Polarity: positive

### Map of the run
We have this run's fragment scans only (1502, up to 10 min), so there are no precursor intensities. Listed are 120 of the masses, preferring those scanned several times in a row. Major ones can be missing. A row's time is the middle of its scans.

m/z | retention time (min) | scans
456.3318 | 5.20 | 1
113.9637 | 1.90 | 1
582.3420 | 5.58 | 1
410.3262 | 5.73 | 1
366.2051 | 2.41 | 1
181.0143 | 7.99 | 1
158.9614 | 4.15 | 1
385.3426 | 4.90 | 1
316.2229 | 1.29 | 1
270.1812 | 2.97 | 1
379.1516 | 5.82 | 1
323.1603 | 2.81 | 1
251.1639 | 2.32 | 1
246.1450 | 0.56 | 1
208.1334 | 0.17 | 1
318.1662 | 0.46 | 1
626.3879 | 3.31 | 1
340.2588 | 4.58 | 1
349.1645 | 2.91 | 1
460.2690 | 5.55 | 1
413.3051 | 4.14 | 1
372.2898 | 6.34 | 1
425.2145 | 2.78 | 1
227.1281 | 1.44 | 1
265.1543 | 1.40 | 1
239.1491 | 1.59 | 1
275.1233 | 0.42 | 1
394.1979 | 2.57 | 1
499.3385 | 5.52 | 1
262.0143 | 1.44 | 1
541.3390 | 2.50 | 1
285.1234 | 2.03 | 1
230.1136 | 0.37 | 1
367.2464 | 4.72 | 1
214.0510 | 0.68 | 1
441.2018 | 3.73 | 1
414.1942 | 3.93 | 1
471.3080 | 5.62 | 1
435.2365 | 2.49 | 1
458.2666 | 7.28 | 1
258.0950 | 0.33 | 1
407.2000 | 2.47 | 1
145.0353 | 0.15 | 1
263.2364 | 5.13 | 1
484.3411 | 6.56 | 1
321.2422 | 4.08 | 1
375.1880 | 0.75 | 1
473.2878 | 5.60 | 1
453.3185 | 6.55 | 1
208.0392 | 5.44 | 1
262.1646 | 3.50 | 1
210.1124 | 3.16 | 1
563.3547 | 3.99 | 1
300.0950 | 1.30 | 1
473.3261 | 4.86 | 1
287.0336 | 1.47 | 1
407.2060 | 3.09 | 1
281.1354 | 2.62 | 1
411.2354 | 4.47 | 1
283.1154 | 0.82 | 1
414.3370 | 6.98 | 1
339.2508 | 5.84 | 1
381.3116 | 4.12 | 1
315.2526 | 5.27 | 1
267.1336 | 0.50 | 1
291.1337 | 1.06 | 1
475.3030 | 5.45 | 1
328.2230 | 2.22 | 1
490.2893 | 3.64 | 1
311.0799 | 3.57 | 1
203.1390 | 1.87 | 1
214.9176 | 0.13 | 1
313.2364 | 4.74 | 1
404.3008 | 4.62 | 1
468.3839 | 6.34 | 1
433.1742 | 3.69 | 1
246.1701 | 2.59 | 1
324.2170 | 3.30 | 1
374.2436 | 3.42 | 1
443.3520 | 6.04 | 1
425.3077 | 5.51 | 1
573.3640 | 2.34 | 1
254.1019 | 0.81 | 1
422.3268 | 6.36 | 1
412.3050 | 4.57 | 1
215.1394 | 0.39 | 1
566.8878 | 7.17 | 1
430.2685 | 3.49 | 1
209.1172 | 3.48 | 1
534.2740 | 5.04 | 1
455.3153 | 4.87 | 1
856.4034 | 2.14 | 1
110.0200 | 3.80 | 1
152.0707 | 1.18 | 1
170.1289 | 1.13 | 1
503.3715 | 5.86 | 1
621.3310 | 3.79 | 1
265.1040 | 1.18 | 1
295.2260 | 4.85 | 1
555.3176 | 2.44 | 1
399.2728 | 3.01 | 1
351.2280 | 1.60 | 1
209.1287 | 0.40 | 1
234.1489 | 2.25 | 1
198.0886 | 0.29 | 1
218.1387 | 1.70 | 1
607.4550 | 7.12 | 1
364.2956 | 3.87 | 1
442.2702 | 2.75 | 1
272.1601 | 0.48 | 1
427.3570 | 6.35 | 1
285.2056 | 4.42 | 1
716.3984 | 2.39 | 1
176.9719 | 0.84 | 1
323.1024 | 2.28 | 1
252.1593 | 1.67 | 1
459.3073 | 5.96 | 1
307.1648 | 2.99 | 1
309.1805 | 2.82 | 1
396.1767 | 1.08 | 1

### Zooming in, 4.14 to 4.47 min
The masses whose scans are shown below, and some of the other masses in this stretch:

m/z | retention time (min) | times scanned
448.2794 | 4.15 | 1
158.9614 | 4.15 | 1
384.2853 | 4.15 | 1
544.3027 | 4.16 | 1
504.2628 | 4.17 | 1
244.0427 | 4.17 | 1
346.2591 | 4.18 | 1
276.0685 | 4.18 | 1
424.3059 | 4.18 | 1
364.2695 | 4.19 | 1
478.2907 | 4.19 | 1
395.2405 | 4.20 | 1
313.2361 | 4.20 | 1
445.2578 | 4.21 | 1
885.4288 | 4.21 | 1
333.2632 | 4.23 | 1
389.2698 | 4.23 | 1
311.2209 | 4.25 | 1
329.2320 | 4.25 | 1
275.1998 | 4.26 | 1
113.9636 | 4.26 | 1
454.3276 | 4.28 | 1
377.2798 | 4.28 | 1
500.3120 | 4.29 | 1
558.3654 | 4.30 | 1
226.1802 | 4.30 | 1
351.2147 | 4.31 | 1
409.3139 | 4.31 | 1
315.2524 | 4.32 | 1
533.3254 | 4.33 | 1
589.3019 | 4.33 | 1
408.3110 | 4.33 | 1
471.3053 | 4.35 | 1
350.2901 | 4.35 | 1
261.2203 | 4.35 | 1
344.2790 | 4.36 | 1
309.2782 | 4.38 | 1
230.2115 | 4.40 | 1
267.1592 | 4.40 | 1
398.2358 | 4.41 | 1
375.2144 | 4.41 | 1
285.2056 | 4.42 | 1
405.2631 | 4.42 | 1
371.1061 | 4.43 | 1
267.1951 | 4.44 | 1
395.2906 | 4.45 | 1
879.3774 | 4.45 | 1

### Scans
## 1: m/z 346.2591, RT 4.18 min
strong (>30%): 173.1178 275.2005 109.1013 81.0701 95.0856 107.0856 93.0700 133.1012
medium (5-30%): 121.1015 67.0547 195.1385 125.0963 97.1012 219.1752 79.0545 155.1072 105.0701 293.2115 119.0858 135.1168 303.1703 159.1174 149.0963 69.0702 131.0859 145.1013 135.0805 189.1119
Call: Likely formula C18H32O5 ([M+NH4]+, ion C18H36NO5+). Likely class: Fatty Acyls.
Peak assignments: 67.0547 C5H7+ | 69.0702 C5H9+ | 79.0545 C6H7+ | 81.0701 C6H9+ | 93.0700 C7H9+ | 95.0856 C7H11+ | 97.1012 C7H13+ | 105.0701 C8H9+ | 107.0856 C8H11+ | 109.1013 C8H13+ | 119.0858 C9H11+ | 121.1015 C9H13+ | 125.0963 C8H13O+ | 131.0859 C10H11+ | 133.1012 C10H13+ | 135.0805 C9H11O+ | 135.1168 C10H15+ | 145.1013 C11H13+ | 149.0963 C10H13O+ | 155.1072 C9H15O2+ | 159.1174 C12H15+ | 173.1178 C9H17O3+ | 189.1119 C9H17O4+ | 219.1752 C15H23O+ | 275.2005 C18H27O2+ | 293.2115 C18H29O3+

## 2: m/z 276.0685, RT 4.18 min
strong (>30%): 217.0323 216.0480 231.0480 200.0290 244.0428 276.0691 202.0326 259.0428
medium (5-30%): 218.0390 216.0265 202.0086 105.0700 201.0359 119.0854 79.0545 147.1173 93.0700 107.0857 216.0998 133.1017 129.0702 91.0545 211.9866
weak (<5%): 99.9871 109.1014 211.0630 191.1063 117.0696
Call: Composition C14H14NO3S+; not identified further.
Peak assignments: 79.0545 C6H7+ | 91.0545 C7H7+ | 93.0700 C7H9+ | 105.0700 C8H9+ | 107.0857 C8H11+ | 117.0696 C9H9+ | 119.0854 C9H11+ | 129.0702 C10H9+ | 200.0290 C12H8OS+• | 202.0086 C11H6O2S+• | 202.0326 C11H8NOS+ | 216.0480 C12H10NOS+ | 217.0323 C12H9O2S+ | 218.0390 C12H10O2S+• | 231.0480 C13H11O2S+ | 244.0428 C13H10NO2S+ | 259.0428 C14H11O3S+ | 276.0691 precursor

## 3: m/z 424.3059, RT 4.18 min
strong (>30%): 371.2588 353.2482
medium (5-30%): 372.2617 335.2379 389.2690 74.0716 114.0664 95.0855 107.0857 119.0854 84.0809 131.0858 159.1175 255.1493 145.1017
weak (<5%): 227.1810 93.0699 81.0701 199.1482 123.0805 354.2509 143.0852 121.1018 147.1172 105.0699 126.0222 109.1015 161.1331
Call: Composition C24H42NO5+; not identified further. Likely class: Steroids and steroid derivatives.
Peak assignments: 81.0701 C6H9+ | 93.0699 C7H9+ | 95.0855 C7H11+ | 107.0857 C8H11+ | 119.0854 C9H11+ | 123.0805 C8H11O+ | 131.0858 C10H11+ | 143.0852 C11H11+ | 145.1017 C11H13+ | 159.1175 C12H15+ | 199.1482 C15H19+ | 335.2379 C24H31O+ | 353.2482 C24H33O2+ | 371.2588 C24H35O3+ | 389.2690 C24H37O4+

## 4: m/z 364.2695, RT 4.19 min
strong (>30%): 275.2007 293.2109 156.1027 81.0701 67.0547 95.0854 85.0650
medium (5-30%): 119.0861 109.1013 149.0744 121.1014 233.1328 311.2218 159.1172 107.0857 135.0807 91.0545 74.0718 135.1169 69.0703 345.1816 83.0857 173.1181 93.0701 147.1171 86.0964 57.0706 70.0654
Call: Composition C18H38NO6+; not identified further. Likely class: Fatty Acyls.
Peak assignments: 57.0706 C4H9+ | 67.0547 C5H7+ | 69.0703 C5H9+ | 81.0701 C6H9+ | 83.0857 C6H11+ | 85.0650 C5H9O+ | 91.0545 C7H7+ | 93.0701 C7H9+ | 95.0854 C7H11+ | 107.0857 C8H11+ | 109.1013 C8H13+ | 119.0861 C9H11+ | 121.1014 C9H13+ | 135.0807 C9H11O+ | 135.1169 C10H15+ | 147.1171 C11H15+ | 156.1027 C8H14NO2+ | 159.1172 C12H15+ | 173.1181 C9H17O3+ | 275.2007 C18H27O2+ | 293.2109 C18H29O3+ | 311.2218 C18H31O4+

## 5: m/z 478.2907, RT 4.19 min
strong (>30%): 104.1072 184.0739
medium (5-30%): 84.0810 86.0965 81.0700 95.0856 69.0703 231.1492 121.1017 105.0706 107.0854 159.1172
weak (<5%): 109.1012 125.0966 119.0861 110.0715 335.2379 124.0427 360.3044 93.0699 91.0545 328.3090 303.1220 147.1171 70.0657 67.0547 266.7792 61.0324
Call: Lipid: LPC 15:2 (C23H44NO7P, [M+H]+). Double-bond position and branching are not determined.
Peak assignments: 69.0703 C5H9+ | 81.0700 C6H9+ | 84.0810 C5H10N+ | 86.0965 C5H12N+ | 95.0856 C7H11+ | 104.1072 C5H14NO+ | 105.0706 C8H9+ | 107.0854 C8H11+ | 109.1012 C8H13+ | 119.0861 C9H11+ | 121.1017 C9H13+ | 125.0966 C8H13O+ | 159.1172 C12H15+ | 184.0739 C5H15NO4P+

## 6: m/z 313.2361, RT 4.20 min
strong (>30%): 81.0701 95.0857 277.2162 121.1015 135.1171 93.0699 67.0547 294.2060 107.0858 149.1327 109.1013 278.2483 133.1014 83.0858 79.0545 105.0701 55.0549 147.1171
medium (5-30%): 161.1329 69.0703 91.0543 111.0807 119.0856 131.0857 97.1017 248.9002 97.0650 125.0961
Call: Composition C18H33O4+; not identified further.
Peak assignments: 55.0549 C4H7+ | 67.0547 C5H7+ | 69.0703 C5H9+ | 79.0545 C6H7+ | 81.0701 C6H9+ | 83.0858 C6H11+ | 91.0543 C7H7+ | 93.0699 C7H9+ | 95.0857 C7H11+ | 97.0650 C6H9O+ | 97.1017 C7H13+ | 105.0701 C8H9+ | 107.0858 C8H11+ | 109.1013 C8H13+ | 111.0807 C7H11O+ | 119.0856 C9H11+ | 121.1015 C9H13+ | 125.0961 C8H13O+ | 131.0857 C10H11+ | 133.1014 C10H13+ | 135.1171 C10H15+ | 147.1171 C11H15+ | 149.1327 C11H17+ | 161.1329 C12H17+ | 277.2162 C18H29O2+

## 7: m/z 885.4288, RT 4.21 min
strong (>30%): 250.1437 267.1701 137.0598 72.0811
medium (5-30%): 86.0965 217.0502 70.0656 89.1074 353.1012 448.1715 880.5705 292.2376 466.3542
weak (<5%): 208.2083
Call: Fragments with one fitting formula: 89.1074 C4H13N2+, 86.0965 C5H12N+, 72.0811 C4H10N+, 70.0656 C4H8N+.

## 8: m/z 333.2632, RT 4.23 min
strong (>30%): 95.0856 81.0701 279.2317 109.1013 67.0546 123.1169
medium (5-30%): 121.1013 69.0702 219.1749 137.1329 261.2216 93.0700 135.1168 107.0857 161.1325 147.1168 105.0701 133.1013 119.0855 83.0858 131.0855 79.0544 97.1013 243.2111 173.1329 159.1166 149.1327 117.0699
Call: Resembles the [M+H]+ spectrum of 13,14-dihydro Prostaglandin F1-alpha (CCCCCC(O)CCC1C(O)CC(O)C1CCCCCCC(=O)O, m/z 359.2792); the precursor differs by -C2H2. So [M+H]+ of C18H36O5. Probably C2H2 fewer; the site is not known. Treat the relationship as a lead only.
Peak assignments: 67.0546 C5H7+ | 69.0702 C5H9+ | 79.0544 C6H7+ | 81.0701 C6H9+ | 83.0858 C6H11+ | 93.0700 C7H9+ | 95.0856 C7H11+ | 97.1013 C7H13+ | 105.0701 C8H9+ | 107.0857 C8H11+ | 109.1013 C8H13+ | 117.0699 C9H9+ | 119.0855 C9H11+ | 121.1013 C9H13+ | 123.1169 C9H15+ | 131.0855 C10H11+ | 133.1013 C10H13+ | 135.1168 C10H15+ | 137.1329 C10H17+ | 147.1168 C11H15+ | 149.1327 C11H17+ | 159.1166 C12H15+ | 161.1325 C12H17+ | 173.1329 C13H17+ | 243.2111 C18H27+ | 261.2216 C18H29O+ | 279.2317 C18H31O2+

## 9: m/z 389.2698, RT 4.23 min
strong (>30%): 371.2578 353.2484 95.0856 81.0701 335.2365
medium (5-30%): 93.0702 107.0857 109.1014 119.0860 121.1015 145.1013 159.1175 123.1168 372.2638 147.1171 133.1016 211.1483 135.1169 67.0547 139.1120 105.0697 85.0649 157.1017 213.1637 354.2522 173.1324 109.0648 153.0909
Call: Composition C24H37O4+; not identified further. Likely class: Steroids and steroid derivatives. Possibly formed in the source.
Peak assignments: 67.0547 C5H7+ | 81.0701 C6H9+ | 85.0649 C5H9O+ | 93.0702 C7H9+ | 95.0856 C7H11+ | 105.0697 C8H9+ | 107.0857 C8H11+ | 109.0648 C7H9O+ | 109.1014 C8H13+ | 119.0860 C9H11+ | 121.1015 C9H13+ | 123.1168 C9H15+ | 133.1016 C10H13+ | 135.1169 C10H15+ | 139.1120 C9H15O+ | 145.1013 C11H13+ | 147.1171 C11H15+ | 153.0909 C9H13O2+ | 157.1017 C12H13+ | 159.1175 C12H15+ | 173.1324 C13H17+ | 211.1483 C16H19+ | 213.1637 C16H21+ | 335.2365 C24H31O+ | 353.2484 C24H33O2+ | 371.2578 C24H35O3+

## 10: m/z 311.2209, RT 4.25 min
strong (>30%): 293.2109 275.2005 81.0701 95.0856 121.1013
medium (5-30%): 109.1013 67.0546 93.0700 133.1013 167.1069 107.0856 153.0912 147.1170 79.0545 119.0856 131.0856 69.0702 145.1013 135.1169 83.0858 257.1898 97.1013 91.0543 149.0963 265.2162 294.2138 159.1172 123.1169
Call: Elutes with scan 1, and the two masses fit one molecule, C18H32O5, as [M+NH4]+ there and [M+H-H2O]+ here. So this ion is probably C18H31O4+.
Peak assignments: 67.0546 C5H7+ | 69.0702 C5H9+ | 79.0545 C6H7+ | 81.0701 C6H9+ | 83.0858 C6H11+ | 91.0543 C7H7+ | 93.0700 C7H9+ | 95.0856 C7H11+ | 97.1013 C7H13+ | 107.0856 C8H11+ | 109.1013 C8H13+ | 119.0856 C9H11+ | 121.1013 C9H13+ | 123.1169 C9H15+ | 131.0856 C10H11+ | 133.1013 C10H13+ | 135.1169 C10H15+ | 145.1013 C11H13+ | 147.1170 C11H15+ | 149.0963 C10H13O+ | 153.0912 C9H13O2+ | 159.1172 C12H15+ | 167.1069 C10H15O2+ | 257.1898 C18H25O+ | 265.2162 C17H29O2+ | 275.2005 C18H27O2+ | 293.2109 C18H29O3+

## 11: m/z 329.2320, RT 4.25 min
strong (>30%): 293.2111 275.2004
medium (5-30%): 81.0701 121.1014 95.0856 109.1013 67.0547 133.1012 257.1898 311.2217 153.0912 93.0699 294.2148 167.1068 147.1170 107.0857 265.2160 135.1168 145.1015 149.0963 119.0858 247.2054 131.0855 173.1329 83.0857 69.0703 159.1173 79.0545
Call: Comes out with scan 1, and the two masses fit one molecule, C18H32O5, as [M+NH4]+ there and [M+H]+ here. So this ion is probably C18H33O5+.
Peak assignments: 67.0547 C5H7+ | 69.0703 C5H9+ | 79.0545 C6H7+ | 81.0701 C6H9+ | 83.0857 C6H11+ | 93.0699 C7H9+ | 95.0856 C7H11+ | 107.0857 C8H11+ | 109.1013 C8H13+ | 119.0858 C9H11+ | 121.1014 C9H13+ | 131.0855 C10H11+ | 133.1012 C10H13+ | 135.1168 C10H15+ | 145.1015 C11H13+ | 147.1170 C11H15+ | 149.0963 C10H13O+ | 153.0912 C9H13O2+ | 159.1173 C12H15+ | 167.1068 C10H15O2+ | 173.1329 C13H17+ | 247.2054 C17H27O+ | 257.1898 C18H25O+ | 265.2160 C17H29O2+ | 275.2004 C18H27O2+ | 293.2111 C18H29O3+ | 311.2217 C18H31O4+

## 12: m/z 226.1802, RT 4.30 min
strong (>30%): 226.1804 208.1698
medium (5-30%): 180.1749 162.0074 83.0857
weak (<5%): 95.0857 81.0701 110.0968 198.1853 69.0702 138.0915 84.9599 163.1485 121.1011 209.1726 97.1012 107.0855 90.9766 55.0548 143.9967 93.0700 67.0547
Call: Composition C13H24NO2+; not identified further.
Peak assignments: 55.0548 C4H7+ | 69.0702 C5H9+ | 81.0701 C6H9+ | 83.0857 C6H11+ | 95.0857 C7H11+ | 97.1012 C7H13+ | 107.0855 C8H11+ | 110.0968 C7H12N+ | 121.1011 C9H13+ | 138.0915 C8H12NO+ | 163.1485 C12H19+ | 180.1749 C12H22N+ | 198.1853 C12H24NO+ | 208.1698 C13H22NO+ | 226.1804 precursor

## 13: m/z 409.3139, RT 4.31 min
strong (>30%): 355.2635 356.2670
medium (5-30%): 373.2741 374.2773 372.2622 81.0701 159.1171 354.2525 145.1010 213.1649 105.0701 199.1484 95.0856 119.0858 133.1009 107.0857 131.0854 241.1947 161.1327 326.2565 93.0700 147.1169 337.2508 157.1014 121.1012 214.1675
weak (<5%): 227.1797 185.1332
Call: Composition C24H42NO4+; not identified further. Likely class: Steroids and steroid derivatives. The selected precursor is its M+1 isotope peak.

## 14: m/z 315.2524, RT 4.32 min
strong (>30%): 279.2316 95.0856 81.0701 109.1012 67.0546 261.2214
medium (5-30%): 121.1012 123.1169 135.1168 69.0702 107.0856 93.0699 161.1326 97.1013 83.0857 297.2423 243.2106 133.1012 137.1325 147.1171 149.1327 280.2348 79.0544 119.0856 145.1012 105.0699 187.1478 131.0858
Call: Likely formula C18H34O4 ([M+H]+, ion C18H35O4+).
Peak assignments: 67.0546 C5H7+ | 69.0702 C5H9+ | 79.0544 C6H7+ | 81.0701 C6H9+ | 83.0857 C6H11+ | 93.0699 C7H9+ | 95.0856 C7H11+ | 97.1013 C7H13+ | 105.0699 C8H9+ | 107.0856 C8H11+ | 109.1012 C8H13+ | 119.0856 C9H11+ | 121.1012 C9H13+ | 123.1169 C9H15+ | 131.0858 C10H11+ | 133.1012 C10H13+ | 135.1168 C10H15+ | 137.1325 C10H17+ | 145.1012 C11H13+ | 147.1171 C11H15+ | 149.1327 C11H17+ | 161.1326 C12H17+ | 243.2106 C18H27+ | 261.2214 C18H29O+ | 279.2316 C18H31O2+ | 297.2423 C18H33O3+
Ranked candidates for C18H34O4 [M+H]+: 18-hydroxy-(9,10)-epoxy-octadecanoate, O=C(O)CCCCCCCC1OC1CCCCCCCCO: 10% | something else: 90%

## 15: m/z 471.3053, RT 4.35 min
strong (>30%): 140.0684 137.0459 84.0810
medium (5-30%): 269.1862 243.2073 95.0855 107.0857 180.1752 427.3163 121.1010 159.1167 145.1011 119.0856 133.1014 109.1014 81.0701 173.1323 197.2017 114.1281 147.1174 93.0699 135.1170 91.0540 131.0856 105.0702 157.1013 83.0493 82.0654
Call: Precursor loses CO2 to 427.3163. Fragments with one fitting formula: 173.1323 C13H17+, 159.1167 C12H15+, 157.1013 C12H13+, 147.1174 C11H15+, 145.1011 C11H13+, 135.1170 C10H15+, 133.1014 C10H13+, 131.0856 C10H11+, 121.1010 C9H13+, 119.0856 C9H11+, 114.1281 C7H16N+, 109.1014 C8H13+, 107.0857 C8H11+, 105.0702 C8H9+, 95.0855 C7H11+, 93.0699 C7H9+, 91.0540 C7H7+, 84.0810 C5H10N+, 83.0493 C5H7O+, 82.0654 C5H8N+, 81.0701 C6H9+.

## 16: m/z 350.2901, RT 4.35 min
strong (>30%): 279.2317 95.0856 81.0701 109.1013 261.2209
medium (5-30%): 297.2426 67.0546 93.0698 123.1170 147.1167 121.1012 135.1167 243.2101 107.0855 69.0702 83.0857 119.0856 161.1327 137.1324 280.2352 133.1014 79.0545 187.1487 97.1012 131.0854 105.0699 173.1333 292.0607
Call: Likely formula C18H36O5 ([M+NH4]+, ion C18H40NO5+). Likely class: Fatty Acyls.
Peak assignments: 67.0546 C5H7+ | 69.0702 C5H9+ | 79.0545 C6H7+ | 81.0701 C6H9+ | 83.0857 C6H11+ | 93.0698 C7H9+ | 95.0856 C7H11+ | 97.1012 C7H13+ | 105.0699 C8H9+ | 107.0855 C8H11+ | 109.1013 C8H13+ | 119.0856 C9H11+ | 121.1012 C9H13+ | 123.1170 C9H15+ | 131.0854 C10H11+ | 133.1014 C10H13+ | 135.1167 C10H15+ | 137.1324 C10H17+ | 147.1167 C11H15+ | 161.1327 C12H17+ | 173.1333 C13H17+ | 187.1487 C14H19+ | 261.2209 C18H29O+ | 279.2317 C18H31O2+ | 297.2426 C18H33O3+
Ranked candidates for C18H36O5 [M+NH4]+: Isophloionolic acid, O=C(O)CCCCCCCC(O)C(O)CCCCCCCCO: 19% | something else: 81%

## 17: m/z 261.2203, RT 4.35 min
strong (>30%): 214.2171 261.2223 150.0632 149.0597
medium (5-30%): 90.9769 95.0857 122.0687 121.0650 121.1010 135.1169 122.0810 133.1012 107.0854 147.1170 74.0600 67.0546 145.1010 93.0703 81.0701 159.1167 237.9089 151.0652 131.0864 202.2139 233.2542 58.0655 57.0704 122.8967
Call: Composition C18H29O+; not identified further. Possibly formed in the source.

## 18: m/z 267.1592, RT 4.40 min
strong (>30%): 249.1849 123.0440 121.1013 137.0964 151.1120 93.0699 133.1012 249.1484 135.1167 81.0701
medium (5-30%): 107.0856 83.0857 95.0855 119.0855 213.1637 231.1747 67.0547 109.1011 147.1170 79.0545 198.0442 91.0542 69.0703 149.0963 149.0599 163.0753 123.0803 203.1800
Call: Likely formula C15H22O4 ([M+H]+, ion C15H23O4+).
Peak assignments: 67.0547 C5H7+ | 69.0703 C5H9+ | 79.0545 C6H7+ | 81.0701 C6H9+ | 83.0857 C6H11+ | 91.0542 C7H7+ | 93.0699 C7H9+ | 95.0855 C7H11+ | 107.0856 C8H11+ | 109.1011 C8H13+ | 119.0855 C9H11+ | 121.1013 C9H13+ | 123.0440 C7H7O2+ | 123.0803 C8H11O+ | 133.1012 C10H13+ | 135.1167 C10H15+ | 137.0964 C9H13O+ | 147.1170 C11H15+ | 149.0599 C9H9O2+ | 149.0963 C10H13O+ | 151.1120 C10H15O+ | 163.0753 C10H11O2+ | 249.1484 C15H21O3+
Ranked candidates for C15H22O4 [M+H]+: O=C(O)CCCCCCCCc1ccc(O)c(O)c1: 22% | O=C(O)CCCCCCCCc1cc(O)cc(O)c1 (in silico): 3% | something else: 75%

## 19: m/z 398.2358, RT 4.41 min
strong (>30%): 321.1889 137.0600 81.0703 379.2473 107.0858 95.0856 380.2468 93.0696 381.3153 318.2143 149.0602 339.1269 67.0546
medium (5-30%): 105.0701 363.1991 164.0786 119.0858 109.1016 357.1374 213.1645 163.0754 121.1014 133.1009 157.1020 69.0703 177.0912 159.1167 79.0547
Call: Ion formula probably C21H36NO4S+.
Peak assignments: 67.0546 C5H7+ | 69.0703 C5H9+ | 79.0547 C6H7+ | 81.0703 C6H9+ | 93.0696 C7H9+ | 95.0856 C7H11+ | 105.0701 C8H9+ | 107.0858 C8H11+ | 109.1016 C8H13+ | 119.0858 C9H11+ | 121.1014 C9H13+ | 133.1009 C10H13+ | 137.0600 C8H9O2+ | 149.0602 C9H9O2+ | 157.1020 C12H13+ | 159.1167 C12H15+ | 163.0754 C10H11O2+ | 177.0912 C11H13O2+ | 213.1645 C16H21+ | 321.1889 C19H29O2S+ | 363.1991 C21H31O3S+

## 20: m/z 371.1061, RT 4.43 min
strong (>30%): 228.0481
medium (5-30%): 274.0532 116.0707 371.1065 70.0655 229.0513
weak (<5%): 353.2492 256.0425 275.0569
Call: Composition C19H19N2O4S+; not identified further. Likely class: Carboxylic acids and derivatives.
Peak assignments: 70.0655 C4H8N+ | 116.0707 C5H10NO2+ | 228.0481 C13H10NOS+ | 274.0532 C14H12NO3S+ | 371.1065 precursor

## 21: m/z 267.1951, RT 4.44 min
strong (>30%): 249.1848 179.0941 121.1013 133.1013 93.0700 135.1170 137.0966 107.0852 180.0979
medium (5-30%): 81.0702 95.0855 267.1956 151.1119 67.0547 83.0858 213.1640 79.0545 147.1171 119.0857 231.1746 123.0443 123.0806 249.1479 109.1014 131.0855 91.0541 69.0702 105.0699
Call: Composition C16H27O3+; not identified further.
Peak assignments: 67.0547 C5H7+ | 69.0702 C5H9+ | 79.0545 C6H7+ | 81.0702 C6H9+ | 83.0858 C6H11+ | 91.0541 C7H7+ | 93.0700 C7H9+ | 95.0855 C7H11+ | 105.0699 C8H9+ | 107.0852 C8H11+ | 109.1014 C8H13+ | 119.0857 C9H11+ | 121.1013 C9H13+ | 123.0443 C7H7O2+ | 123.0806 C8H11O+ | 131.0855 C10H11+ | 133.1013 C10H13+ | 135.1170 C10H15+ | 137.0966 C9H13O+ | 147.1171 C11H15+ | 151.1119 C10H15O+ | 213.1640 C16H21+ | 231.1746 C16H23O+ | 249.1848 C16H25O2+ | 267.1956 precursor

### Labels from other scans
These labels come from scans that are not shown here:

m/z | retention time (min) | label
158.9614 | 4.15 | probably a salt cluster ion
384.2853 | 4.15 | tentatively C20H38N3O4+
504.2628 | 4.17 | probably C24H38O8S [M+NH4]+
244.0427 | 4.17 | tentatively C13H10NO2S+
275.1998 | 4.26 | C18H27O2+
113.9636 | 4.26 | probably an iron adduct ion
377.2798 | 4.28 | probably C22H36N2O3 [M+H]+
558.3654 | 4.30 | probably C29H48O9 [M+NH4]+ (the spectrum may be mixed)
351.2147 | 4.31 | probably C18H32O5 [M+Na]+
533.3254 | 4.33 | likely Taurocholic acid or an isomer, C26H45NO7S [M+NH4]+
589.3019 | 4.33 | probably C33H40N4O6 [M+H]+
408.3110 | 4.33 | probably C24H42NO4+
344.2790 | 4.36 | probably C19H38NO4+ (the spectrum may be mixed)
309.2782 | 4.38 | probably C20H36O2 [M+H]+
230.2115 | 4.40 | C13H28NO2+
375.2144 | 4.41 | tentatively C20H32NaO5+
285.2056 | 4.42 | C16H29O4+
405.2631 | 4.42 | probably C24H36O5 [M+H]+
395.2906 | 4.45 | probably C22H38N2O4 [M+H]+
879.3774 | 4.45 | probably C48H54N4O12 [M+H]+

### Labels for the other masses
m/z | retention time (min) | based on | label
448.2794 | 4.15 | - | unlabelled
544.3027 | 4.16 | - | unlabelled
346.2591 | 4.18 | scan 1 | probably C18H32O5 [M+NH4]+
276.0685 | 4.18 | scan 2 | C14H14NO3S+
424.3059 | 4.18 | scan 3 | C24H42NO5+
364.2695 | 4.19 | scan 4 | C18H38NO6+
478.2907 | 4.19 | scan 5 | LPC 15:2, C23H44NO7P [M+H]+
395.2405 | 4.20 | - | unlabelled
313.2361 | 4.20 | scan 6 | C18H33O4+
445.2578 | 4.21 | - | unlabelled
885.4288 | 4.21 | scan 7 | unlabelled
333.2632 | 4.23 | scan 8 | probably C18H36O5 [M+H]+
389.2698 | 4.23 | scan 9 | C24H37O4+
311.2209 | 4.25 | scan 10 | C18H31O4+
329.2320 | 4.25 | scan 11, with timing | probably [M+H]+ of the molecule that gives 351.2147 (C18H32O5)
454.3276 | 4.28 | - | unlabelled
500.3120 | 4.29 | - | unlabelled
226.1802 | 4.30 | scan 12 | C13H24NO2+
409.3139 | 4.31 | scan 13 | perhaps an isotope peak of C24H42NO4+
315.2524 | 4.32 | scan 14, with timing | probably [M+H-H2O]+ of the molecule that gives 350.2901 (C18H36O5)
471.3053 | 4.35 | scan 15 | unlabelled
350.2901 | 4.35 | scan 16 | probably C18H36O5 [M+NH4]+
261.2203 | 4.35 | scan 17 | probably C18H29O+
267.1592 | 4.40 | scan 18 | probably C15H22O4 [M+H]+
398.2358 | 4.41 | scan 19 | tentatively C21H36NO4S+
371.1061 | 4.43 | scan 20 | C19H19N2O4S+
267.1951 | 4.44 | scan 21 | C16H27O3+

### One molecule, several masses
- At 4.31 min, 2 masses probably come from one molecule, C18H32O5: 351.2147 [M+Na]+ and 329.2320 [M+H]+.
- At 4.35 min, 2 masses probably come from one molecule, C18H36O5: 350.2901 [M+NH4]+ and 315.2524 [M+H-H2O]+.